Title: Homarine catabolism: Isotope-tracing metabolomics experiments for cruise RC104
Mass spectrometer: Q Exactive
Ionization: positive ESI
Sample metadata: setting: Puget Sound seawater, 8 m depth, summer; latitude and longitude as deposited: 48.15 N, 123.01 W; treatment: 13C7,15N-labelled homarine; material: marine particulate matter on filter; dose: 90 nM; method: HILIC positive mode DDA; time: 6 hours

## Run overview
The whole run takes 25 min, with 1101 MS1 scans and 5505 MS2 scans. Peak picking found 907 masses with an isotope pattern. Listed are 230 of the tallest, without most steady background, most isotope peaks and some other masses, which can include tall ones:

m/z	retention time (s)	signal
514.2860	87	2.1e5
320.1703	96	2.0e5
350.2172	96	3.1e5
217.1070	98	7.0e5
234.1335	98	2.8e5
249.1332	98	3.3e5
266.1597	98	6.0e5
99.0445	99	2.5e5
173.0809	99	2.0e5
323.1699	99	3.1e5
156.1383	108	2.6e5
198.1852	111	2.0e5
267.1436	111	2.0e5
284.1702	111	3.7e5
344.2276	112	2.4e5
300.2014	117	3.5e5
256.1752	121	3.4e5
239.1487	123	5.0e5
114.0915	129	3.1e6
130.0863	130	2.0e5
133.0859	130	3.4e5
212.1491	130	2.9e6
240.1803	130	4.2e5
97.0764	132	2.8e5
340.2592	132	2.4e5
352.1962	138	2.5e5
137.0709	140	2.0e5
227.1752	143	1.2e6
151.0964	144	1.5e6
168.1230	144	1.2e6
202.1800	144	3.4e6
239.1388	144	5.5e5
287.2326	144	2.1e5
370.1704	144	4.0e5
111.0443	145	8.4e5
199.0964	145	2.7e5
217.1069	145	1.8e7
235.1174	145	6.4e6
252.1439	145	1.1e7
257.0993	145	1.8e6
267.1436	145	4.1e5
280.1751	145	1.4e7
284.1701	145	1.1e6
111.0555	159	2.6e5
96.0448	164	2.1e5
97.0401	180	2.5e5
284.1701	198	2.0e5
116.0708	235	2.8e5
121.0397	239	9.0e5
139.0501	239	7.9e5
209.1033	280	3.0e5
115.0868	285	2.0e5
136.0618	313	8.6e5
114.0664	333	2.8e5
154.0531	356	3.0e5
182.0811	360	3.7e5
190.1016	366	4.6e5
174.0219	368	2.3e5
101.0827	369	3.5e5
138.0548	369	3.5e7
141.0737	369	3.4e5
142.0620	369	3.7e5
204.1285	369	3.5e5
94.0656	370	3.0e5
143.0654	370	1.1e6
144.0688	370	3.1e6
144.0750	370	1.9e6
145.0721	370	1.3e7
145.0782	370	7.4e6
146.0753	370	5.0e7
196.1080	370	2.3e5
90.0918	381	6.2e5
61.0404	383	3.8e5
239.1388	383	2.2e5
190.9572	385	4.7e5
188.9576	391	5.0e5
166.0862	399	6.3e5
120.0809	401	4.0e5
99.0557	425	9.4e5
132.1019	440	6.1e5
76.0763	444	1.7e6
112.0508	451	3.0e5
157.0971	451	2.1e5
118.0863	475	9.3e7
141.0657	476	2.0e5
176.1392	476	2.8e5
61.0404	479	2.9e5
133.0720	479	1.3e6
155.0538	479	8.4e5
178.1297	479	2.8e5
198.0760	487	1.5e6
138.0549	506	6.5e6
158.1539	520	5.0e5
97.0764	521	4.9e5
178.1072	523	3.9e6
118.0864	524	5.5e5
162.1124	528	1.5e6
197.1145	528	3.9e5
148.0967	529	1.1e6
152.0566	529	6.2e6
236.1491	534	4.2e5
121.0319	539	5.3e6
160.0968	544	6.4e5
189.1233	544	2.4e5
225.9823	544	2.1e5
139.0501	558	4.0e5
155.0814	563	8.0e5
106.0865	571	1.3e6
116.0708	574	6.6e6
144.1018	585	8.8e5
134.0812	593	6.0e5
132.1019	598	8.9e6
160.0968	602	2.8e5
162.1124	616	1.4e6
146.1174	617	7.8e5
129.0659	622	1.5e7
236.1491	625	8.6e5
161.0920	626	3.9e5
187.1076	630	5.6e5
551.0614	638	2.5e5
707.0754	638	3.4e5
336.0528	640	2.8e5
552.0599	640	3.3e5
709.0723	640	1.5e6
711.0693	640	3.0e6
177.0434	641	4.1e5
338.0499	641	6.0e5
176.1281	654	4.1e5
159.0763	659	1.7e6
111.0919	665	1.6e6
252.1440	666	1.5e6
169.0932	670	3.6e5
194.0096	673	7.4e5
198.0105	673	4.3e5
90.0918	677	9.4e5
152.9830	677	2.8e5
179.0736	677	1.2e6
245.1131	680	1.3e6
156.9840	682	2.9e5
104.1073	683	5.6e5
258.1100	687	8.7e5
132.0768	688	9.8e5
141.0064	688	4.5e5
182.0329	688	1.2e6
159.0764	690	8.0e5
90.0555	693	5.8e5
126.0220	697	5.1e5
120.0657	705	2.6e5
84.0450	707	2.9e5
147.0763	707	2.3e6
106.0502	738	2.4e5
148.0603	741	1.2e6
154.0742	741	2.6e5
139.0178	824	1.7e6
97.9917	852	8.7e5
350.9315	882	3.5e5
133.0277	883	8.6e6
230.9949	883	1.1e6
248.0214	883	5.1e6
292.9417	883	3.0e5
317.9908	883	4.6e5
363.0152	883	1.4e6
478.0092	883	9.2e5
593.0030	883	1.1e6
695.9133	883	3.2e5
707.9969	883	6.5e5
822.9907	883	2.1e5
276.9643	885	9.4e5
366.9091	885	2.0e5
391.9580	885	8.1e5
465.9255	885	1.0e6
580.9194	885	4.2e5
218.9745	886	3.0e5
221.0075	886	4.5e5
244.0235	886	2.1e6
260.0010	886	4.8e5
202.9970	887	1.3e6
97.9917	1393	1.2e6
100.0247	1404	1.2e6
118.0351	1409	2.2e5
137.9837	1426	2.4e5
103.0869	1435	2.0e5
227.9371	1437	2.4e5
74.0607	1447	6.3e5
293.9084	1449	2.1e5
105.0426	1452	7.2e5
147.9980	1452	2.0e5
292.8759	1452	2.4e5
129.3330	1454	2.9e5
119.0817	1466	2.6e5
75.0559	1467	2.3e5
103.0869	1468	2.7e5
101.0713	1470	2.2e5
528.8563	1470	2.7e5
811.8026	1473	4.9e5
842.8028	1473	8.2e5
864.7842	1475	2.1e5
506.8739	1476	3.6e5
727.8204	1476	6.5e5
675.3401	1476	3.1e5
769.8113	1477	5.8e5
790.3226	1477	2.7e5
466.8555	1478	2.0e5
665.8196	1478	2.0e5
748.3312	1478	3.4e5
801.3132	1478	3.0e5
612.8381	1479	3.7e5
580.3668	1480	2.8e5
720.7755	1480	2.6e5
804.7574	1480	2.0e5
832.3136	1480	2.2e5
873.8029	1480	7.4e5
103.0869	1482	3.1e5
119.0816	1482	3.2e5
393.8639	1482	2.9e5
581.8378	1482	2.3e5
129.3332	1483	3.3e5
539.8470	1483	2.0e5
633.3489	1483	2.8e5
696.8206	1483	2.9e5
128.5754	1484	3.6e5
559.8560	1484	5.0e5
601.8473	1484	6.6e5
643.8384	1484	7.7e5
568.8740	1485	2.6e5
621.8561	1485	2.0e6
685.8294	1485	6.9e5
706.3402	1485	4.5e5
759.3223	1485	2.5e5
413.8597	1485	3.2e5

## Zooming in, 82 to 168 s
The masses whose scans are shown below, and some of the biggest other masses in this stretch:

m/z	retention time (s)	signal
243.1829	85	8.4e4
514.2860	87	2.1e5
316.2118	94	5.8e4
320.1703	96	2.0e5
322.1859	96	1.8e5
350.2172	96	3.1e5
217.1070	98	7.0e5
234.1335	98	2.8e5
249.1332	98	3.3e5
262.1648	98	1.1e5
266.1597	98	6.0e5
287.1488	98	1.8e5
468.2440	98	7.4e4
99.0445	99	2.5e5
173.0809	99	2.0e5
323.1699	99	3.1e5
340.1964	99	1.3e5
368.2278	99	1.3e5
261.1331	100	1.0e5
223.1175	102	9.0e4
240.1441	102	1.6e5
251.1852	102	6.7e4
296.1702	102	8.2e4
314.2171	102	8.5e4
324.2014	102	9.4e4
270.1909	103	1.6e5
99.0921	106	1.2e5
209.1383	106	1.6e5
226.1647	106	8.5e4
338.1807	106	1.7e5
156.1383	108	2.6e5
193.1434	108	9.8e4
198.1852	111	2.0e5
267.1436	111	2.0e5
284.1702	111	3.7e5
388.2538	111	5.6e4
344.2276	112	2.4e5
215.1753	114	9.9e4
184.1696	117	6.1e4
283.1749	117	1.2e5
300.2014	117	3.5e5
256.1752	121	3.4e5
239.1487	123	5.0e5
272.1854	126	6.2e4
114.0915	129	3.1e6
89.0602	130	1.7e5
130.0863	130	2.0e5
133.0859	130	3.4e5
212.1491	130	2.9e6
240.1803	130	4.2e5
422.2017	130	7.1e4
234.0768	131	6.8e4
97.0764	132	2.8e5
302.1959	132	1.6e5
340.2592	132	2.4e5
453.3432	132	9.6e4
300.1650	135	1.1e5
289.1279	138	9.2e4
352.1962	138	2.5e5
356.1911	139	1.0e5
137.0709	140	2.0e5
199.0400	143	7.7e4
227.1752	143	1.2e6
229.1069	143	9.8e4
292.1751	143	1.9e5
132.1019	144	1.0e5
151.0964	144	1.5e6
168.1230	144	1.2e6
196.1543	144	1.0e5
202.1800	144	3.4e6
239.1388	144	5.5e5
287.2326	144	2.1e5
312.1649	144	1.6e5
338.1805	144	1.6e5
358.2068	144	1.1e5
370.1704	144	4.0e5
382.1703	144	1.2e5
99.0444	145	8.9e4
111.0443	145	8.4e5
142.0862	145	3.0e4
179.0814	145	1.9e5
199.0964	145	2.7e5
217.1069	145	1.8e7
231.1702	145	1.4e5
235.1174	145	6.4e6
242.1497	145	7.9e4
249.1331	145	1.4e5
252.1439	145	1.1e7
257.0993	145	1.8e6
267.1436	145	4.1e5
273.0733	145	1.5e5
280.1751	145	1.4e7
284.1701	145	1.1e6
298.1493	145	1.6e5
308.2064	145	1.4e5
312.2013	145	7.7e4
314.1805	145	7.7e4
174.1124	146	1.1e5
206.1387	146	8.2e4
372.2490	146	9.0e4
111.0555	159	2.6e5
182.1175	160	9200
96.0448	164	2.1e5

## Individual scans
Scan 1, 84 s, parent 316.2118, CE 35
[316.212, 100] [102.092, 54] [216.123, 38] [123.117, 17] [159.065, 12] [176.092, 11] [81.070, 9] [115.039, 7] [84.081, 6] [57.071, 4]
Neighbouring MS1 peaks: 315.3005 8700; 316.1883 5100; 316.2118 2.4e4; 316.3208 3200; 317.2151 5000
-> [M+H]+ of C16H29NO5; best candidate, uncertain: COC(=O)CCC(=O)OCCN1C(C)(C)CC(O)CC1(C)C. Estimated probability 0.60.
Assigned peaks:
- 316.212: C16H30NO5+ precursor
- 216.123: C10H18NO4+
- 176.092: C7H14NO4+
- 159.065: C7H11O4+
- 123.117: C9H15+
- 115.039: C5H7O3+
- 102.092: C5H12NO+
- 84.081: C5H10N+
- 81.070: C6H9+
- 57.071: C4H9+
Possible structures for C16H29NO5 [M+H]+ (probability):
- COC(=O)CCC(=O)OCCN1C(C)(C)CC(O)CC1(C)C: 60%
- C=C(CC(=O)OC)OOCCN1C(C)(C)CC(O)CC1(C)C: 7%
- COC(=O)CCC(=O)OCCN1C(C)(C)CCC(O)C1(C)C: 5%
- none of these: 28%

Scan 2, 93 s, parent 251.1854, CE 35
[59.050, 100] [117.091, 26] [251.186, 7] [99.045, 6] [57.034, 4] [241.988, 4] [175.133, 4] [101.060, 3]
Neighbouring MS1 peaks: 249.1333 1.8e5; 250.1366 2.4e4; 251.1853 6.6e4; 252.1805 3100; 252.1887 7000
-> [M+H]+ of C12H26O5; best candidate, uncertain: Tetrapropylene glycol, CC(O)COC(C)COC(C)COC(C)CO. Estimated probability 0.52. Class: Organooxygen compounds.
Assigned peaks:
- 251.186: C12H27O5+ precursor
- 117.091: C6H13O2+
- 99.045: C5H7O2+
- 59.050: C3H7O+
- 57.034: C3H5O+
Possible structures for C12H26O5 [M+H]+ (probability):
- Tetrapropylene glycol, CC(O)COC(C)COC(C)COC(C)CO: 52%
- CC(O)COCC(C)OC(C)COCC(C)O: 7%
- 1-[2-[2-(2-hydroxypropoxy)propoxy]propoxy]propan-2-ol, CC(O)COCC(C)OCC(C)OCC(C)O: 6%
- 3-[3-[3-(3-hydroxypropoxy)propoxy]propoxy]propan-1-ol, OCCCOCCCOCCCOCCCO: 4%
- none of these: 31%

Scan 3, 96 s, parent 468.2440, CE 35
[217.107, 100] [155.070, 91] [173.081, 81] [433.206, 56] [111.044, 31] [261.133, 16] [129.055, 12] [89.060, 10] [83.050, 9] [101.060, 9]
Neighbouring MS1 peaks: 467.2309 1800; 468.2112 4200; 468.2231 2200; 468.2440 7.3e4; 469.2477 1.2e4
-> Ion C20H38NO11+, likely [M+NH4]+ of C20H34O11; structure open. Estimated probability 0.95.
Assigned peaks:
- 261.133: C12H21O6+
- 217.107: C10H17O5+
- 173.081: C8H13O4+
- 155.070: C8H11O3+
- 129.055: C6H9O3+
- 111.044: C6H7O2+
- 101.060: C5H9O2+
- 89.060: C4H9O2+
- 83.050: C5H7O+
Possible structures for C20H34O11 [M+NH4]+ (probability):
- O=C(O)CCCCC(=O)OCCOCCOCCOCCOC(=O)CCCCC(=O)O: 7%
- O=C(CCCCC(=O)OCCOCCOC(=O)CCCCC(=O)OCCO)OCCO (in silico): 5%
- none of these: 88%

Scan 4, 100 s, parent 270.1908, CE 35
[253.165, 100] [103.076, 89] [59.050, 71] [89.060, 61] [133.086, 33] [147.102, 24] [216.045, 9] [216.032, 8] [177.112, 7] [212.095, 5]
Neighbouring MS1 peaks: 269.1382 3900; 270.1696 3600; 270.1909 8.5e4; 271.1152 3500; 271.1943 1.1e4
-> Best structure, with high confidence: 2,5,8,11,14-Pentaoxahexadecan-16-ol, COCCOCCOCCOCCOCCO (C11H24O6, [M+NH4]+). Estimated probability 0.92. Class: Organooxygen compounds.
Assigned peaks:
- 253.165: C11H25O6+ (loss of NH3)
- 177.112: C8H17O4+
- 147.102: C7H15O3+ (*CCOCCOCCOC)
- 133.086: C6H13O3+
- 103.076: C5H11O2+ (*CCOCCOC)
- 89.060: C4H9O2+
- 59.050: C3H7O+
Possible structures for C11H24O6 [M+NH4]+ (probability):
- 2,5,8,11,14-Pentaoxahexadecan-16-ol, COCCOCCOCCOCCOCCO: 92%
- none of these: 8%

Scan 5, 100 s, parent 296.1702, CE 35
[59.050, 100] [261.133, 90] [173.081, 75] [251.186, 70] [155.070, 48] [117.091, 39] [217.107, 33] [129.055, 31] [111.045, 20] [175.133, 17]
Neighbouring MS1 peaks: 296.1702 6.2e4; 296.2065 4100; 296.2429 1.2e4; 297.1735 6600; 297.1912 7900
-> Ion C12H26NO7+, likely [M+NH4]+ of C12H22O7; structure open. Estimated probability 1.00.
Assigned peaks:
- 261.133: C12H21O6+ (loss of H2O + NH3)
- 217.107: C10H17O5+
- 175.133: C9H19O3+
- 155.070: C8H11O3+
- 129.055: C6H9O3+
- 117.091: C6H13O2+
- 111.045: C6H7O2+
- 59.050: C3H7O+
Possible structures for C12H22O7 [M+NH4]+ (probability):
- O=C(CCCCC(=O)OCCOCCO)OCCO: 21%
- 6-[2-[2-(2-hydroxyethoxy)ethoxy]ethoxy]-6-oxohexanoic acid, O=C(O)CCCCC(=O)OCCOCCOCCO: 14%
- none of these: 65%

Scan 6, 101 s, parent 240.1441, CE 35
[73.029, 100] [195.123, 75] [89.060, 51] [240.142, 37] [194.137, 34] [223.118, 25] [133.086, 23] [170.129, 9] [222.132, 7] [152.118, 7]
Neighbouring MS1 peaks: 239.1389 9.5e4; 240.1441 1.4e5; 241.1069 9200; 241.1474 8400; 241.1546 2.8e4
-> Likely 2-[2-[2-(2-hydroxyethoxy)ethoxy]ethoxy]ethyl formate, O=COCCOCCOCCOCCO (C9H18O6, [M+NH4]+). Estimated probability 0.74.
Assigned peaks:
- 240.142: C9H22NO6+ precursor
- 223.118: C9H19O6+ (loss of NH3)
- 195.123: C8H19O5+ (loss of CH3NO)
- 133.086: C6H13O3+ (*CCOCCOCCO)
- 89.060: C4H9O2+ (*CCOCCO)
- 73.029: C3H5O2+
Possible structures for C9H18O6 [M+NH4]+ (probability):
- 2-[2-[2-(2-hydroxyethoxy)ethoxy]ethoxy]ethyl formate, O=COCCOCCOCCOCCO: 74%
- none of these: 26%

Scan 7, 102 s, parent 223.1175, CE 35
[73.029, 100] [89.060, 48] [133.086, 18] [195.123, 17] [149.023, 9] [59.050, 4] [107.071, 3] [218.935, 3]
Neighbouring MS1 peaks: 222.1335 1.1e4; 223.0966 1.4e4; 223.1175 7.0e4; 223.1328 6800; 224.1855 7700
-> Elutes with scan 6, and the two masses fit one molecule, C9H18O6, as [M+NH4]+ there and [M+H]+ here. The ion is then C9H19O6+.
Assigned peaks:
- 195.123: C8H19O5+ (loss of CO)
- 133.086: C6H13O3+ (loss of C3H6O3)
- 89.060: C4H9O2+
- 73.029: C3H5O2+

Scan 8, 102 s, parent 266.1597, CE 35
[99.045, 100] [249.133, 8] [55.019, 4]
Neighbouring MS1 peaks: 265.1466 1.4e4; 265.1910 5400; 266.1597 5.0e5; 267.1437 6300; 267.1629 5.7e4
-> Composition C11H24NO6+; not identified further. Estimated probability 0.99.
Assigned peaks:
- 249.133: C11H21O6+ (loss of NH3)
- 99.045: C5H7O2+

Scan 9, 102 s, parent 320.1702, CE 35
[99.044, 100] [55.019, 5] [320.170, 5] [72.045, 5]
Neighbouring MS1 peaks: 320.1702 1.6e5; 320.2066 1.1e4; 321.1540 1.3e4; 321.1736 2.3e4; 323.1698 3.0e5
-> Composition C14H26NO7+; not identified further. Estimated probability 0.99.
Assigned peaks:
- 320.170: C14H26NO7+ precursor
- 99.044: C5H7O2+
- 55.019: C3H3O+

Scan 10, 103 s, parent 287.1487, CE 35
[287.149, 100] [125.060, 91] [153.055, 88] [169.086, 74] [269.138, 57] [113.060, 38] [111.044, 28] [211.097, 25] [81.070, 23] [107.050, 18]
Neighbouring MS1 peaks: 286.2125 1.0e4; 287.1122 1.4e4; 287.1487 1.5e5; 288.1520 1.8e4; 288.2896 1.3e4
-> Composition C14H23O6+; not identified further. May be an in-source fragment. Estimated probability 0.93.
Assigned peaks:
- 287.149: C14H23O6+ precursor
- 269.138: C14H21O5+ (loss of H2O)
- 211.097: C11H15O4+ (loss of C3H8O2)
- 169.086: C9H13O3+
- 153.055: C8H9O3+
- 125.060: C7H9O2+
- 113.060: C6H9O2+
- 111.044: C6H7O2+
- 107.050: C7H7O+
- 81.070: C6H9+

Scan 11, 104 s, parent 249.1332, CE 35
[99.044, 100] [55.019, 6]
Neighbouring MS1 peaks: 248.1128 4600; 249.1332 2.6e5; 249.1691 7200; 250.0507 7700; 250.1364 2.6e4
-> Ion C11H21O6+, likely [M+H]+ of C11H20O6; structure open. Estimated probability 0.99.
Assigned peaks:
- 99.044: C5H7O2+
- 55.019: C3H3O+
Possible structures for C11H20O6 [M+H]+ (probability):
- 2-[2-[2-(2-hydroxyethoxy)ethoxy]ethoxy]ethyl prop-2-enoate, C=CC(=O)OCCOCCOCCOCCO: 49%
- C=CC(=O)OCCOC(C)C(CO)(CO)CO: 7%
- none of these: 44%

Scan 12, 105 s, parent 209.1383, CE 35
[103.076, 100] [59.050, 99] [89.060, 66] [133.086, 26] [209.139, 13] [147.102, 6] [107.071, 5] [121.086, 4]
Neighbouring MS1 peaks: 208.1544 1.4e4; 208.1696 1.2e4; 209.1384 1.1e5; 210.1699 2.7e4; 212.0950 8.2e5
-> Likely COCCOCCOCCOCCO (C9H20O5, [M+H]+). Estimated probability 0.82.
Assigned peaks:
- 209.139: C9H21O5+ precursor
- 147.102: C7H15O3+ (*CCOCCOCCOC)
- 133.086: C6H13O3+ (loss of C3H8O2)
- 121.086: C5H13O3+ (loss of C4H8O2)
- 107.071: C4H11O3+ (*OCCOCCO)
- 103.076: C5H11O2+ (*CCOCCOC)
- 89.060: C4H9O2+
- 59.050: C3H7O+
Possible structures for C9H20O5 [M+H]+ (probability):
- COCCOCCOCCOCCO: 82%
- none of these: 18%

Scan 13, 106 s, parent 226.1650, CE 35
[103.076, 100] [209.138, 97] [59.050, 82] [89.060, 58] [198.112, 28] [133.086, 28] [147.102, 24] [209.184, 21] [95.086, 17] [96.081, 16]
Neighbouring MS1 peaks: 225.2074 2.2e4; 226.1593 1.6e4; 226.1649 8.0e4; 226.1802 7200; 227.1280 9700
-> Comes out with scan 12, and the two masses fit one molecule, C9H20O5, as [M+H]+ there and [M+NH4]+ here. Going by this scan only: Neutral losses: NH3 to 209.138.

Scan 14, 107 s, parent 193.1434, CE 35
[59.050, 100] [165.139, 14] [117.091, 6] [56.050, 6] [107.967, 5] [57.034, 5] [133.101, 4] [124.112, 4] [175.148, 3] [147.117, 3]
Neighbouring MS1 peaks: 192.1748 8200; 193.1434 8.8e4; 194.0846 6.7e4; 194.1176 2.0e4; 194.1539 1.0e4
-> Ion C9H21O4+, likely [M+H]+ of C9H20O4; structure open. Estimated probability 0.91. Class: Organooxygen compounds. This scan alone may not settle the call.
Assigned peaks:
- 117.091: C6H13O2+ (loss of C3H8O2)
- 59.050: C3H7O+
- 57.034: C3H5O+
Possible structures for C9H20O4 [M+H]+ (probability):
- 2-[2-(2-hydroxypropoxy)propoxy]propan-1-ol, CC(O)COC(C)COC(C)CO: 30%
- 3-[3-(3-hydroxypropoxy)propoxy]propan-1-ol, OCCCOCCCOCCCO: 6%
- none of these: 64%

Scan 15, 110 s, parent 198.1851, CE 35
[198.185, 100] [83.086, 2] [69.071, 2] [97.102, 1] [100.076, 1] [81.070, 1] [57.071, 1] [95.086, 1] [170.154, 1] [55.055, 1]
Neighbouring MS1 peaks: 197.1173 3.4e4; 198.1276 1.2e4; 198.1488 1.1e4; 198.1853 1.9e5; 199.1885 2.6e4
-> Composition C12H24NO+; not identified further. Estimated probability 1.00.
Assigned peaks:
- 198.185: C12H24NO+ precursor
- 170.154: C10H20NO+ (loss of C2H4)
- 100.076: C5H10NO+ (loss of C7H14)
- 97.102: C7H13+
- 95.086: C7H11+
- 83.086: C6H11+
- 81.070: C6H9+
- 69.071: C5H9+
- 57.071: C4H9+
- 55.055: C4H7+

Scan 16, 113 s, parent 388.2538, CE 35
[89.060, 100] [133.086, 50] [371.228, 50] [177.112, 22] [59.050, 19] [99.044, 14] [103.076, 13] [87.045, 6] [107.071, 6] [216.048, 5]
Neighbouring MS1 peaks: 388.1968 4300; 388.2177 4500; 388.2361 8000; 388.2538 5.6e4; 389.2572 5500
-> Likely Octaethylene glycol, OCCOCCOCCOCCOCCOCCOCCOCCO (C16H34O9, [M+NH4]+). Estimated probability 0.88.
Assigned peaks:
- 371.228: C16H35O9+ (loss of NH3)
- 177.112: C8H17O4+ (*CCOCCOCCOCCO)
- 133.086: C6H13O3+ (*CCOCCOCCO)
- 107.071: C4H11O3+ (*OCCOCCO)
- 103.076: C5H11O2+
- 99.044: C5H7O2+
- 89.060: C4H9O2+ (*CCOCCO)
- 87.045: C4H7O2+
- 59.050: C3H7O+
Possible structures for C16H34O9 [M+NH4]+ (probability):
- Octaethylene glycol, OCCOCCOCCOCCOCCOCCOCCOCCO: 88%
- none of these: 12%

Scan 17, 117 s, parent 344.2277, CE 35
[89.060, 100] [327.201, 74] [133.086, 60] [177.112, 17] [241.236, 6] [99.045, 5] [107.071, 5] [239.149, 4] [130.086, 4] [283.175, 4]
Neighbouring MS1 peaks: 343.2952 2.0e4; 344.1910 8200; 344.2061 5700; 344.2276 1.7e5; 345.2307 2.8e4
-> Best structure, with high confidence: heptaethylene glycol, OCCOCCOCCOCCOCCOCCOCCO (C14H30O8, [M+NH4]+). Estimated probability 0.95.
Assigned peaks:
- 239.149: C10H23O6+ (*OCCOCCOCCOCCOCCO)
- 177.112: C8H17O4+ (*CCOCCOCCOCCO)
- 133.086: C6H13O3+ (*CCOCCOCCO)
- 107.071: C4H11O3+ (*OCCOCCO)
- 99.045: C5H7O2+
- 89.060: C4H9O2+ (*CCOCCO)
Possible structures for C14H30O8 [M+NH4]+ (probability):
- heptaethylene glycol, OCCOCCOCCOCCOCCOCCOCCO: 95%
- none of these: 5%

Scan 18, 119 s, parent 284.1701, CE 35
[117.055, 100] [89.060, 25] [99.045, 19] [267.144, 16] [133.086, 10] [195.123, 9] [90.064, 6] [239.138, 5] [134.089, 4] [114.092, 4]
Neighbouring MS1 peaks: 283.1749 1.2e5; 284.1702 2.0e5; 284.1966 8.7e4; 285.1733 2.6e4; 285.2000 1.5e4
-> Composition C11H26NO7+; not identified further. Estimated probability 1.00.
Assigned peaks:
- 267.144: C11H23O7+ (loss of NH3)
- 195.123: C8H19O5+ (loss of C3H7NO2)
- 133.086: C6H13O3+
- 117.055: C5H9O3+
- 99.045: C5H7O2+
- 89.060: C4H9O2+

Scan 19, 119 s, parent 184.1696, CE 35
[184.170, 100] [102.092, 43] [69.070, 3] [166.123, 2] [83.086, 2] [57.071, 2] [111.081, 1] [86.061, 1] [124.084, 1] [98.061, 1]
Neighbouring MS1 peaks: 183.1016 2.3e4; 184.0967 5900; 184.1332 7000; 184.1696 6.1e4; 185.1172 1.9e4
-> Ion C11H22NO+, likely [M+H]+ of C11H21NO; structure open. Estimated probability 0.89.
Assigned peaks:
- 184.170: C11H22NO+ precursor
- 102.092: C5H12NO+ (loss of C6H10)
- 69.070: C5H9+

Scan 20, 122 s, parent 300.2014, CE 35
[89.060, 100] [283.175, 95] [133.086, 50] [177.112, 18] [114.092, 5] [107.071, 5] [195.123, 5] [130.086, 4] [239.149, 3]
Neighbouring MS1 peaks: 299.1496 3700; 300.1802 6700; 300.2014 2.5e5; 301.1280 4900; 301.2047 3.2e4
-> Best structure, with high confidence: Hexaethylene glycol, OCCOCCOCCOCCOCCOCCO (C12H26O7, [M+NH4]+). Estimated probability 0.94.
Assigned peaks:
- 195.123: C8H19O5+ (*OCCOCCOCCOCCO)
- 133.086: C6H13O3+ (*CCOCCOCCO)
- 107.071: C4H11O3+ (*OCCOCCO)
- 89.060: C4H9O2+ (*CCOCCO)
Possible structures for C12H26O7 [M+NH4]+ (probability):
- Hexaethylene glycol, OCCOCCOCCOCCOCCOCCO: 94%
- none of these: 6%

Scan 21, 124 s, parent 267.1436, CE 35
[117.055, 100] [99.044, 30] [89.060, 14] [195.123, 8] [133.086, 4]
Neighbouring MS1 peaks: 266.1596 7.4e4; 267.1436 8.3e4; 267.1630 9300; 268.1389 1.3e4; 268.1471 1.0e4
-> Ion C11H23O7+, likely [M+H]+ of C11H22O7; structure open. Estimated probability 1.00.
Assigned peaks:
- 195.123: C8H19O5+ (loss of C3H4O2)
- 133.086: C6H13O3+
- 117.055: C5H9O3+
- 99.044: C5H7O2+
- 89.060: C4H9O2+
Possible structures for C11H22O7 [M+H]+ (probability):
- O=C(CCO)OCCOCCOCCOCCO (in silico): 15%
- O=C(O)CCOCCOCCOCCOCCO (in silico): 5%
- none of these: 80%

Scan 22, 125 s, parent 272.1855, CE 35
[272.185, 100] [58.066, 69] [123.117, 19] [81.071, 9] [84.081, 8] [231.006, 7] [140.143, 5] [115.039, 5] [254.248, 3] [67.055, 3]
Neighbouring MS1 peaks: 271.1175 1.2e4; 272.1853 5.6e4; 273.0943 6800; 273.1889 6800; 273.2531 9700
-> Ion C14H26NO4+, likely [M+H]+ of C14H25NO4; structure open. Estimated probability 0.95.
Assigned peaks:
- 272.185: C14H26NO4+ precursor
- 140.143: C9H18N+
- 123.117: C9H15+
- 115.039: C5H7O3+
- 84.081: C5H10N+
- 81.071: C6H9+
- 67.055: C5H7+
- 58.066: C3H8N+
Possible structures for C14H25NO4 [M+H]+ (probability):
- COC(=O)CCC(=O)OC1CC(C)(C)NC(C)(C)C1: 25%
- CC1(C)CC(OC(=O)CCCC(=O)O)CC(C)(C)N1: 23%
- CC(CC(=O)OC1CC(C)(C)NC(C)(C)C1)C(=O)O: 4%
- none of these: 48%

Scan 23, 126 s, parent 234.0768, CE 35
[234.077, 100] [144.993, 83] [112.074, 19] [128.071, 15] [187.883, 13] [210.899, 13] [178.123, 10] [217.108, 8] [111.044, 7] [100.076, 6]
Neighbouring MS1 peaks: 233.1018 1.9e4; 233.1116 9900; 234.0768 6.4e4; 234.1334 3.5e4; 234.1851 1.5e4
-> [M+Na]+ of C7H17NO4S; best candidate, uncertain: C[N+](C)(CCO)CCCS(=O)(=O)[O-]. Estimated probability 0.52. Class: Organic sulfonic acids and derivatives. The spectrum may be mixed.
Assigned peaks:
- 234.077: C7H17NNaO4S+ precursor
- 144.993: C3H6NaO3S+ (loss of C4H11NO)
- 128.071: C6H10NO2+
- 112.074: C4H11NNaO+
- 111.044: C6H7O2+
- 100.076: C5H10NO+
Possible structures for C7H17NO4S [M+Na]+ (probability):
- C[N+](C)(CCO)CCCS(=O)(=O)[O-]: 52%
- none of these: 48%

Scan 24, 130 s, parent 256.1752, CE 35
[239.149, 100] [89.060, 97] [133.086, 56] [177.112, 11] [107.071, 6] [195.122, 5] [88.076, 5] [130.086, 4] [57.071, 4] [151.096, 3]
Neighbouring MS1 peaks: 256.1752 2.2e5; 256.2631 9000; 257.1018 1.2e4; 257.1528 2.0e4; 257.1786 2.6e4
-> Best structure, with high confidence: pentaethylene glycol, OCCOCCOCCOCCOCCO (C10H22O6, [M+NH4]+). Estimated probability 0.91. Class: Organooxygen compounds.
Assigned peaks:
- 239.149: C10H23O6+ (loss of NH3)
- 195.122: C8H19O5+ (*OCCOCCOCCOCCO)
- 177.112: C8H17O4+ (*CCOCCOCCOCCO)
- 133.086: C6H13O3+ (*CCOCCOCCO)
- 107.071: C4H11O3+ (*OCCOCCO)
- 89.060: C4H9O2+ (*CCOCCO)
Possible structures for C10H22O6 [M+NH4]+ (probability):
- pentaethylene glycol, OCCOCCOCCOCCOCCO: 91%
- none of these: 9%

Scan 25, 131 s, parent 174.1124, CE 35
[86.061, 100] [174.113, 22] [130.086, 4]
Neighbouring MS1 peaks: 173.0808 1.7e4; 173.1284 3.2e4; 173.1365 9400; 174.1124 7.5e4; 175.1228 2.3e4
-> Ion C8H16NO3+, likely [M+H]+ of C8H15NO3; structure open. Estimated probability 0.87.
Assigned peaks:
- 174.113: C8H16NO3+ precursor
- 86.061: C4H8NO+ (loss of C4H8O2)
Possible structures for C8H15NO3 [M+H]+ (probability):
- N-acetyl-l-leucine, CC(=O)NC(CC(C)C)C(=O)O: 14%
- none of these: 86%

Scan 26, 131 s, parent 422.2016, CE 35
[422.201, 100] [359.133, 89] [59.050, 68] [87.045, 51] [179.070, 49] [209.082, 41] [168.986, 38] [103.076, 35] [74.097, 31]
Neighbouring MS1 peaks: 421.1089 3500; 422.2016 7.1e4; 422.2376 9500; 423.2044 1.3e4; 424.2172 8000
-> Ion C18H32NO10+, likely [M+H]+ of C18H31NO10; structure open. Estimated probability 0.74.
Assigned peaks:
- 422.201: C18H32NO10+ precursor
- 209.082: C11H13O4+
- 103.076: C5H11O2+
- 87.045: C4H7O2+
- 74.097: C4H12N+
- 59.050: C3H7O+
Possible structures for C18H31NO10 [M+H]+ (probability):
- COCCOCCOCCOCCOCCOCCC(=O)ON1C(=O)CCC1=O: 46%
- none of these: 54%

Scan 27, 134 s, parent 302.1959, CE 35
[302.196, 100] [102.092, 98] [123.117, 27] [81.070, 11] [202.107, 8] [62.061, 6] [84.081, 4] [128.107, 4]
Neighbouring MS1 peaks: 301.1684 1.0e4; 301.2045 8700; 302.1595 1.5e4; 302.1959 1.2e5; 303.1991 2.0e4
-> Composition C15H28NO5+; not identified further. Estimated probability 1.00.
Assigned peaks:
- 302.196: C15H28NO5+ precursor
- 202.107: C9H16NO4+
- 128.107: C7H14NO+
- 123.117: C9H15+
- 102.092: C5H12NO+
- 84.081: C5H10N+
- 81.070: C6H9+
- 62.061: C2H8NO+

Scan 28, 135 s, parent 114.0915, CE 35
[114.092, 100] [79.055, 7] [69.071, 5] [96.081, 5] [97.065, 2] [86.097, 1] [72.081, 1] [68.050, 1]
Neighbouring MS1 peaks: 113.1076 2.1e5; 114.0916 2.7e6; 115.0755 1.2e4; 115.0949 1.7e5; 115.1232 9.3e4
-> Composition C6H12NO+; not identified further. Estimated probability 1.00.
Assigned peaks:
- 114.092: C6H12NO+ precursor
- 97.065: C6H9O+ (loss of NH3)
- 96.081: C6H10N+ (loss of H2O)
- 86.097: C5H12N+ (loss of CO)
- 79.055: C6H7+ (loss of H2O + NH3)
- 72.081: C4H10N+ (loss of C2H2O)
- 69.071: C5H9+ (loss of CH3NO)
- 68.050: C4H6N+ (loss of C2H6O)

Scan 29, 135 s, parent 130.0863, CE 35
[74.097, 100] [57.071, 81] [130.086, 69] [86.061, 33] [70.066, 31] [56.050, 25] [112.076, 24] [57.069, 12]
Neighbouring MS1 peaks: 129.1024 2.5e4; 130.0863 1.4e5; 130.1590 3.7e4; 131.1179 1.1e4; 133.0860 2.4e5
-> Composition C6H12NO2+; not identified further. Estimated probability 0.99.
Assigned peaks:
- 130.086: C6H12NO2+ precursor
- 112.076: C6H10NO+ (loss of H2O)
- 86.061: C4H8NO+ (loss of C2H4O)
- 74.097: C4H12N+ (loss of C2O2)
- 70.066: C4H8N+ (loss of C2H4O2)
- 57.071: C4H9+ (loss of C2H3NO2)
- 57.069: C4H9+ (loss of C2H3NO2)
- 56.050: C3H6N+ (loss of C3H6O2)

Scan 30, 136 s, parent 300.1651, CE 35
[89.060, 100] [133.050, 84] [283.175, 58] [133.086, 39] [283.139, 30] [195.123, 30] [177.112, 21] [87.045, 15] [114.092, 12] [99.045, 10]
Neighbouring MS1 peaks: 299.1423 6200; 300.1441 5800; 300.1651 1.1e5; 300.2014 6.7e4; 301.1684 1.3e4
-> Ion C11H26NO8+, likely [M+NH4]+ of C11H22O8; structure open. Estimated probability 0.91.
Assigned peaks:
- 283.139: C11H23O8+ (loss of NH3)
- 195.123: C8H19O5+
- 177.112: C8H17O4+
- 133.086: C6H13O3+
- 133.050: C5H9O4+
- 99.045: C5H7O2+
- 89.060: C4H9O2+
- 87.045: C4H7O2+
Possible structures for C11H22O8 [M+NH4]+ (probability):
- O=C(OCCOCCOCCOCCO)C(O)CO (in silico): 16%
- O=C(O)OCCOCCOCCOCCOCCO: 6%
- none of these: 78%

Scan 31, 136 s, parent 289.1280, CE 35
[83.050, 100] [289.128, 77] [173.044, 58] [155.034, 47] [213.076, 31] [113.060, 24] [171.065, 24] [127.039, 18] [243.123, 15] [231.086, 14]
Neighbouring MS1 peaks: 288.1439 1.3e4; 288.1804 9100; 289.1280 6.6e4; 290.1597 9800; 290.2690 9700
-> Composition C13H21O7+; not identified further. Estimated probability 0.99.
Assigned peaks:
- 289.128: C13H21O7+ precursor
- 243.123: C12H19O5+ (loss of CH2O2)
- 231.086: C10H15O6+ (loss of C3H6O)
- 213.076: C10H13O5+ (loss of C3H8O2)
- 173.044: C7H9O5+
- 171.065: C8H11O4+
- 155.034: C7H7O4+
- 127.039: C6H7O3+
- 113.060: C6H9O2+
- 83.050: C5H7O+

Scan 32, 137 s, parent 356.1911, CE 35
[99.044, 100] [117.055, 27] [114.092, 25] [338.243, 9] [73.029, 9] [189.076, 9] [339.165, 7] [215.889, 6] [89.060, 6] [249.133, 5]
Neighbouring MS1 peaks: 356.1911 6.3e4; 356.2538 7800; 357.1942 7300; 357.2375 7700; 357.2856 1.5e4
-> Composition C14H30NO9+; not identified further. Estimated probability 0.96.
Assigned peaks:
- 189.076: C8H13O5+
- 117.055: C5H9O3+
- 99.044: C5H7O2+
- 89.060: C4H9O2+
- 73.029: C3H5O2+

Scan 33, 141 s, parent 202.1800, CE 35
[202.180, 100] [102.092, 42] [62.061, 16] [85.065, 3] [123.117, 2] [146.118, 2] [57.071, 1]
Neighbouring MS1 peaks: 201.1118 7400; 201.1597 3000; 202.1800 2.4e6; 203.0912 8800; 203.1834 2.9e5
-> Level 2: 4-Hydroxy-1-(2-hydroxyethyl)-2,2,6,6-tetramethylpiperidine | C11H23NO2 | [M+H]+ | C1C(O)CC(C)(C)N(CCO)C1(C)C.
Assigned peaks:
- 202.180: C11H24NO2+ precursor
- 146.118: C7H16NO2+ (loss of C4H8)
- 123.117: C9H15+
- 102.092: C5H12NO+
- 85.065: C5H9O+
- 62.061: C2H8NO+

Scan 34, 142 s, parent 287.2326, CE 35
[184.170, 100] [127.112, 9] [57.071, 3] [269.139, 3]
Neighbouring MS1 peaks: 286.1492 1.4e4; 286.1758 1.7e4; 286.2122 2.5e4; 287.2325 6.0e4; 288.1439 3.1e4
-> Likely carboxymethyl-dimethyl-[3-(octanoylamino)propyl]azanium, CCCCCCCC(=O)NCCC[N+](C)(C)CC(=O)[O-] (C15H30N2O3, [M+H]+). Estimated probability 0.81.
Assigned peaks:
- 184.170: C11H22NO+ (*CCCNC(=O)CCCCCCC)
- 127.112: C8H15O+ (*C(=O)CCCCCCC)
Possible structures for C15H30N2O3 [M+H]+ (probability):
- carboxymethyl-dimethyl-[3-(octanoylamino)propyl]azanium, CCCCCCCC(=O)NCCC[N+](C)(C)CC(=O)[O-]: 81%
- none of these: 19%

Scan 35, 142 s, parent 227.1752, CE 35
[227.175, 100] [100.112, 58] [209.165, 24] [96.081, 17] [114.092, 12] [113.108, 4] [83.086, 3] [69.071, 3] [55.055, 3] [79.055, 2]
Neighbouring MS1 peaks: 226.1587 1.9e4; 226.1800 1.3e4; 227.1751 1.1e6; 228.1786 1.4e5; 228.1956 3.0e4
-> Composition C12H23N2O2+; not identified further. Estimated probability 0.99.
Assigned peaks:
- 227.175: C12H23N2O2+ precursor
- 209.165: C12H21N2O+ (loss of H2O)
- 114.092: C6H12NO+
- 113.108: C6H13N2+
- 100.112: C6H14N+
- 96.081: C6H10N+
- 83.086: C6H11+
- 69.071: C5H9+
- 55.055: C4H7+

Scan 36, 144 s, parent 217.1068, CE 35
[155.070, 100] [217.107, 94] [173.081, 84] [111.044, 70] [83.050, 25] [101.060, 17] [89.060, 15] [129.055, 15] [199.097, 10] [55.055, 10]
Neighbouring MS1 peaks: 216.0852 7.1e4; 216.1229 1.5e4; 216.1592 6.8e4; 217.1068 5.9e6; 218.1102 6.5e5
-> Composition C10H17O5+; not identified further. Estimated probability 0.99.
Assigned peaks:
- 217.107: C10H17O5+ precursor
- 199.097: C10H15O4+ (loss of H2O)
- 173.081: C8H13O4+ (loss of C2H4O)
- 155.070: C8H11O3+ (loss of C2H6O2)
- 129.055: C6H9O3+ (loss of C4H8O2)
- 111.044: C6H7O2+
- 101.060: C5H9O2+
- 89.060: C4H9O2+
- 83.050: C5H7O+
- 55.055: C4H7+

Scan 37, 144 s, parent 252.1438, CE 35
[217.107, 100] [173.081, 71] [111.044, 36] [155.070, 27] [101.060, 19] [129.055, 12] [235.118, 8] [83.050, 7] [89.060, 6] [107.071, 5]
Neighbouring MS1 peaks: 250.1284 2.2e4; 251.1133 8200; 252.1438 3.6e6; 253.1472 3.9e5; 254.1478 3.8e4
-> Composition C10H22NO6+; not identified further. Estimated probability 1.00.
Assigned peaks:
- 235.118: C10H19O6+ (loss of NH3)
- 217.107: C10H17O5+ (loss of H2O + NH3)
- 173.081: C8H13O4+
- 155.070: C8H11O3+
- 129.055: C6H9O3+
- 111.044: C6H7O2+
- 107.071: C4H11O3+
- 101.060: C5H9O2+
- 89.060: C4H9O2+
- 83.050: C5H7O+

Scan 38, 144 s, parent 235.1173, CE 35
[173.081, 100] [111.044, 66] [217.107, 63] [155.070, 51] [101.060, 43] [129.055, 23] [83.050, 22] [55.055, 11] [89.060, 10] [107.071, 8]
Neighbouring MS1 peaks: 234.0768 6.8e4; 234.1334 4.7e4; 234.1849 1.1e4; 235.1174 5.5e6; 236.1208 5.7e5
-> Comes out with scan 37, and together they fit one molecule, C10H18O6, as [M+NH4]+ there and [M+H]+ here. [M+H]+ of C10H18O6; best candidate, uncertain: 6-[2-(2-hydroxyethoxy)ethoxy]-6-oxohexanoic acid, O=C(O)CCCCC(=O)OCCOCCO. Estimated probability 0.53. Class: Hydroxy acids and derivatives.
Assigned peaks:
- 217.107: C10H17O5+ (loss of H2O)
- 173.081: C8H13O4+ (loss of C2H6O2)
- 155.070: C8H11O3+
- 129.055: C6H9O3+
- 111.044: C6H7O2+
- 107.071: C4H11O3+
- 101.060: C5H9O2+
- 89.060: C4H9O2+
- 83.050: C5H7O+
- 55.055: C4H7+
Possible structures for C10H18O6 [M+H]+ (probability):
- 6-[2-(2-hydroxyethoxy)ethoxy]-6-oxohexanoic acid, O=C(O)CCCCC(=O)OCCOCCO: 53%
- bis(2-hydroxyethyl) hexanedioate, O=C(CCCCC(=O)OCCO)OCCO: 18%
- none of these: 29%

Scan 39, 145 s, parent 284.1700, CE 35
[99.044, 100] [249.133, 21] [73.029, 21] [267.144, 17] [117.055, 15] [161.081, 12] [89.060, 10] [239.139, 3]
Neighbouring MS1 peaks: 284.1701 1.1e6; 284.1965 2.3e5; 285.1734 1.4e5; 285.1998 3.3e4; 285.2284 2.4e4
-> Composition C11H26NO7+; not identified further. Estimated probability 1.00.
Assigned peaks:
- 267.144: C11H23O7+ (loss of NH3)
- 249.133: C11H21O6+ (loss of H2O + NH3)
- 117.055: C5H9O3+
- 99.044: C5H7O2+
- 89.060: C4H9O2+
- 73.029: C3H5O2+

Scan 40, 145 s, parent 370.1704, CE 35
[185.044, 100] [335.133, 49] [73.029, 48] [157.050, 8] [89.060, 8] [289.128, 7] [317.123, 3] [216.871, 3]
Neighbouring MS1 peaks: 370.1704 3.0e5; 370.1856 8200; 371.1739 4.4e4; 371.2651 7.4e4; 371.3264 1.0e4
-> Ion C14H28NO10+, likely [M+NH4]+ of C14H24O10; structure open. Estimated probability 0.97.
Assigned peaks:
- 185.044: C8H9O5+
- 157.050: C7H9O4+
- 89.060: C4H9O2+
- 73.029: C3H5O2+

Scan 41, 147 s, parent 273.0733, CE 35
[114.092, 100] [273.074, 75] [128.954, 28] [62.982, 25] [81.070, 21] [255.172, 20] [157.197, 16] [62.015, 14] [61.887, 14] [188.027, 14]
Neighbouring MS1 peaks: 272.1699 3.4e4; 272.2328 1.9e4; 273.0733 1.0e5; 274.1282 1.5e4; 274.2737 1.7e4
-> Comes out with scan 38, and the two masses fit one molecule, C10H18O6, as [M+H]+ there and [M+K]+ here. The ion is then C10H18KO6+.

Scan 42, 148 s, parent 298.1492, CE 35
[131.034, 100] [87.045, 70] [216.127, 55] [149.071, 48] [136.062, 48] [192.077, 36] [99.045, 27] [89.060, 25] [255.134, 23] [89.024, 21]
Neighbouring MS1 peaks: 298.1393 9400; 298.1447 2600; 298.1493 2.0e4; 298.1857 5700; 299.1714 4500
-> Best ion formula, uncertain: C11H24NO8+. This spectrum alone may not be enough to confirm it. Estimated probability 0.82. The spectrum may be mixed.
Assigned peaks:
- 131.034: C5H7O4+
- 99.045: C5H7O2+
- 89.060: C4H9O2+
- 89.024: C3H5O3+
- 87.045: C4H7O2+
Possible structures for C11H20O8 [M+NH4]+ (probability):
- O=COCCOCCOCCOCCOCC(=O)O (in silico): 14%
- none of these: 86%

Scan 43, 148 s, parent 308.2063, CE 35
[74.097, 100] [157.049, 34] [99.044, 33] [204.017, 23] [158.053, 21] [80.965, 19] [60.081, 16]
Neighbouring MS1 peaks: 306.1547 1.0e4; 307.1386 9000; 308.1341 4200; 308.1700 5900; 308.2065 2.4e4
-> By mass alone: 99.044 C5H7O2+, 60.081 C3H10N+.

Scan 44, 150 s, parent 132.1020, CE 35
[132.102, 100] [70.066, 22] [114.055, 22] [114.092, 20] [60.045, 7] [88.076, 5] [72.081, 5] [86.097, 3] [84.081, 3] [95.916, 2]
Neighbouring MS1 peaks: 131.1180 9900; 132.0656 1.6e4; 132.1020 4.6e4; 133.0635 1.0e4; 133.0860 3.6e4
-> Ion C6H14NO2+, likely [M+H]+ of C6H13NO2; structure open. Estimated probability 0.87.
Assigned peaks:
- 132.102: C6H14NO2+ precursor
- 114.092: C6H12NO+ (loss of H2O)
- 88.076: C4H10NO+ (loss of C2H4O)
- 86.097: C5H12N+ (loss of CH2O2)
- 84.081: C5H10N+ (loss of CH4O2)
- 72.081: C4H10N+ (loss of C2H4O2)
- 70.066: C4H8N+ (loss of C2H6O2)
- 60.045: C2H6NO+ (loss of C4H8O)

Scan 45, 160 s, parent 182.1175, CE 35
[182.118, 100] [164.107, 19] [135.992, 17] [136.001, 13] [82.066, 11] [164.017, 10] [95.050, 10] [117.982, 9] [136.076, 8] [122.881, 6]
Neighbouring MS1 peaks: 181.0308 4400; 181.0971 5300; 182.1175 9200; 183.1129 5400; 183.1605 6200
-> Ion C10H16NO2+, likely [M+H]+ of C10H15NO2; structure open. The spectrum may be mixed.

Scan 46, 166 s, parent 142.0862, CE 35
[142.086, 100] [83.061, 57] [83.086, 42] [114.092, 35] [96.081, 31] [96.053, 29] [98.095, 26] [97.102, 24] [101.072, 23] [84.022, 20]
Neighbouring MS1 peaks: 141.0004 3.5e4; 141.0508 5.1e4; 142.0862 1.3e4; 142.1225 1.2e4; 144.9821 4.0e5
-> Best ion formula, uncertain: C7H12NO2+. The spectrum may be mixed.

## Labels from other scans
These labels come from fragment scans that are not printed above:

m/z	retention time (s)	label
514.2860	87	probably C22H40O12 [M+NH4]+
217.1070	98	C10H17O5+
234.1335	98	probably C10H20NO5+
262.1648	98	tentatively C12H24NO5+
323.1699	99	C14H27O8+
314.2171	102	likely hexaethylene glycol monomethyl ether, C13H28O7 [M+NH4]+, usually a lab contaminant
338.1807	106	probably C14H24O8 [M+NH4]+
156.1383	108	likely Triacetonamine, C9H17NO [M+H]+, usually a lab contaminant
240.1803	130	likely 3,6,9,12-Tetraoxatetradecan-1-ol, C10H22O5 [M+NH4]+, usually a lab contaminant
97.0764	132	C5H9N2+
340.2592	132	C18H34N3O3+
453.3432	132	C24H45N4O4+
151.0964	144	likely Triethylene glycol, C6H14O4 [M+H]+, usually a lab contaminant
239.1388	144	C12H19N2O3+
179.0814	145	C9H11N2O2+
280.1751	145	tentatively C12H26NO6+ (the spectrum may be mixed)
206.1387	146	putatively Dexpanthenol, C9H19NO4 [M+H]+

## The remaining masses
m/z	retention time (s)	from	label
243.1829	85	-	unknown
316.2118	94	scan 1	tentatively COC(=O)CCC(=O)OCCN1C(C)(C)CC(O)CC1(C)C, C16H29NO5 [M+H]+, usually a lab contaminant
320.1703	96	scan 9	C14H26NO7+
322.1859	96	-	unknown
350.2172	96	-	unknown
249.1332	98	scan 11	probably C11H20O6 [M+H]+
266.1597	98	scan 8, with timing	probably [M+NH4]+ of the molecule that gives 249.1332 (C11H20O6)
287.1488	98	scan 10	C14H23O6+
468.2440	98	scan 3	probably C20H34O11 [M+NH4]+
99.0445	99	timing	probably an in-source fragment of the molecule that gives 249.1332 (C11H20O6)
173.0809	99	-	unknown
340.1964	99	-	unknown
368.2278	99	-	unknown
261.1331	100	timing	probably [M+H-H2O]+ of the molecule that gives 296.1702 (C12H22O7)
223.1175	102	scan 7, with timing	probably [M+H]+ of the molecule that gives 240.1441 (C9H18O6), usually a lab contaminant
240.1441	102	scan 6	likely 2-[2-[2-(2-hydroxyethoxy)ethoxy]ethoxy]ethyl formate, C9H18O6 [M+NH4]+, usually a lab contaminant
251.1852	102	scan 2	tentatively Tetrapropylene glycol, C12H26O5 [M+H]+, usually a lab contaminant
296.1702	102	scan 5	probably C12H22O7 [M+NH4]+
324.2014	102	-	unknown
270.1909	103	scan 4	2,5,8,11,14-Pentaoxahexadecan-16-ol, C11H24O6 [M+NH4]+, usually a lab contaminant
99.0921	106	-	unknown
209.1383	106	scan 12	likely COCCOCCOCCOCCO, C9H20O5 [M+H]+, usually a lab contaminant
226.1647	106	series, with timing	probably [M+NH4]+ of the molecule that gives 209.1383 (likely COCCOCCOCCOCCO), usually a lab contaminant
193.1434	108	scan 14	probably C9H20O4 [M+H]+
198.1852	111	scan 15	C12H24NO+
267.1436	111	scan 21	probably C11H22O7 [M+H]+
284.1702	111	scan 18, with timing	probably [M+NH4]+ of the molecule that gives 267.1436 (C11H22O7)
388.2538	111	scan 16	likely Octaethylene glycol, C16H34O9 [M+NH4]+, usually a lab contaminant
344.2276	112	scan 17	heptaethylene glycol, C14H30O8 [M+NH4]+, usually a lab contaminant
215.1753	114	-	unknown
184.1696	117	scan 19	probably C11H21NO [M+H]+
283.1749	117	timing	probably [M+H]+ of the molecule that gives 300.2014 (Hexaethylene glycol), usually a lab contaminant
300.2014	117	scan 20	Hexaethylene glycol, C12H26O7 [M+NH4]+, usually a lab contaminant
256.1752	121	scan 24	pentaethylene glycol, C10H22O6 [M+NH4]+, usually a lab contaminant
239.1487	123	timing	probably [M+H]+ of the molecule that gives 256.1752 (pentaethylene glycol), usually a lab contaminant
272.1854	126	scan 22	probably C14H25NO4 [M+H]+
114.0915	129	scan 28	C6H12NO+
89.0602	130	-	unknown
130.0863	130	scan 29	C6H12NO2+
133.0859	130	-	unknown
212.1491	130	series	probably an ethoxylated polymer, in a series 44.026 Da apart in neutral mass
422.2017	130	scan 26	probably C18H31NO10 [M+H]+
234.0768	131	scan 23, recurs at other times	tentatively C[N+](C)(CCO)CCCS(=O)(=O)[O-], C7H17NO4S [M+Na]+ (the spectrum may be mixed), usually a lab contaminant (perhaps background, or a peak's tail)
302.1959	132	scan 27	C15H28NO5+
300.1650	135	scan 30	probably C11H22O8 [M+NH4]+
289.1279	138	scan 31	C13H21O7+
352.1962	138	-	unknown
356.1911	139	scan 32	C14H30NO9+
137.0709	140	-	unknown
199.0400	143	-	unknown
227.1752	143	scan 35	C12H23N2O2+
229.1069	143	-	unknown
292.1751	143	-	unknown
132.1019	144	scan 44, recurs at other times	probably C6H13NO2 [M+H]+ (perhaps background, or a peak's tail)
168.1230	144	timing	probably [M+NH4]+ of the molecule that gives 151.0964 (likely Triethylene glycol), usually a lab contaminant
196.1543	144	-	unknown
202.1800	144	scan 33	putatively 4-Hydroxy-1-(2-hydroxyethyl)-2,2,6,6-tetramethylpiperidine, C11H23NO2 [M+H]+, usually a lab contaminant
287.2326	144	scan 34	likely carboxymethyl-dimethyl-[3-(octanoylamino)propyl]azanium, C15H30N2O3 [M+H]+, usually a lab contaminant
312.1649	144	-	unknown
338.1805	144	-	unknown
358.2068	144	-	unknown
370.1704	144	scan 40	probably C14H24O10 [M+NH4]+
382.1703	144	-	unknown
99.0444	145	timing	probably an in-source fragment of the molecule that gives 284.1701 (C11H22O7)
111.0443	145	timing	probably an in-source fragment of the molecule that gives 235.1174 (C10H18O6), usually a lab contaminant
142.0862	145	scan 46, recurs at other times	tentatively C7H12NO2+ (the spectrum may be mixed) (perhaps background, or a peak's tail)
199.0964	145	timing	probably [M+H-2H2O]+ of the molecule that gives 235.1174 (C10H18O6), usually a lab contaminant
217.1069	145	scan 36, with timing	probably [M+H-H2O]+ of the molecule that gives 235.1174 (C10H18O6), usually a lab contaminant
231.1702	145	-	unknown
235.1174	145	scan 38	tentatively 6-[2-(2-hydroxyethoxy)ethoxy]-6-oxohexanoic acid, C10H18O6 [M+H]+, usually a lab contaminant
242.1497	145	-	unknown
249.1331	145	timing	probably [M+H-H2O]+ of the molecule that gives 284.1701 (C11H22O7)
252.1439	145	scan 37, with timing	probably [M+NH4]+ of the molecule that gives 235.1174 (C10H18O6), usually a lab contaminant
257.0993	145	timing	probably [M+Na]+ of the molecule that gives 235.1174 (C10H18O6), usually a lab contaminant
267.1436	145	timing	probably [M+H]+ of the molecule that gives 284.1701 (C11H22O7)
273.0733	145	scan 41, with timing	probably [M+K]+ of the molecule that gives 235.1174 (C10H18O6), usually a lab contaminant
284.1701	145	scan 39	C11H26NO7+, which with 267.1436, 249.1331 and 99.0444 fits [M+NH4]+ of C11H22O7
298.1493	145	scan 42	tentatively C11H24NO8+ (the spectrum may be mixed)
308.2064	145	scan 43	unknown
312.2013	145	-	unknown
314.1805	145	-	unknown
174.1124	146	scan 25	probably C8H15NO3 [M+H]+
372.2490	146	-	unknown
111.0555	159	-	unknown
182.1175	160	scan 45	probably C10H15NO2 [M+H]+ (the spectrum may be mixed)
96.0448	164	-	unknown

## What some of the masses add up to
- At 98 s, 3 masses probably come from one molecule, C11H20O6: 249.1332 [M+H]+, 266.1597 [M+NH4]+ and 99.0445 fragment.
- At 102 s, 2 masses probably come from one molecule, likely 2-[2-[2-(2-hydroxyethoxy)ethoxy]ethoxy]ethyl formate (C9H18O6), usually a lab contaminant: 240.1441 [M+NH4]+ and 223.1175 [M+H]+.
- At 102 s, 2 masses probably come from one molecule, C12H22O7: 296.1702 [M+NH4]+ and 261.1331 [M+H-H2O]+.
- At 106 s, 2 masses probably come from one molecule, likely COCCOCCOCCOCCO (C9H20O5), usually a lab contaminant: 209.1383 [M+H]+ and 226.1647 [M+NH4]+.
- At 111 s, 2 masses probably come from one molecule, C11H22O7: 267.1436 [M+H]+ and 284.1702 [M+NH4]+.
- At 117 s, 2 masses probably come from one molecule, Hexaethylene glycol (C12H26O7), usually a lab contaminant: 300.2014 [M+NH4]+ and 283.1749 [M+H]+.
- At 121 s, 2 masses probably come from one molecule, pentaethylene glycol (C10H22O6), usually a lab contaminant: 256.1752 [M+NH4]+ and 239.1487 [M+H]+.
- At 144 s, 2 masses probably come from one molecule, likely Triethylene glycol (C6H14O4), usually a lab contaminant: 151.0964 [M+H]+ and 168.1230 [M+NH4]+.
- At 145 s, 7 masses probably come from one molecule, tentatively 6-[2-(2-hydroxyethoxy)ethoxy]-6-oxohexanoic acid (C10H18O6), usually a lab contaminant: 235.1174 [M+H]+, 257.0993 [M+Na]+, 252.1439 [M+NH4]+, 273.0733 [M+K]+, 217.1069 [M+H-H2O]+, 199.0964 [M+H-2H2O]+ and 111.0443 fragment.
- At 145 s, 4 masses probably come from one molecule, C11H22O7: 284.1701 [M+NH4]+, 267.1436 [M+H]+, 249.1331 [M+H-H2O]+ and 99.0444 fragment.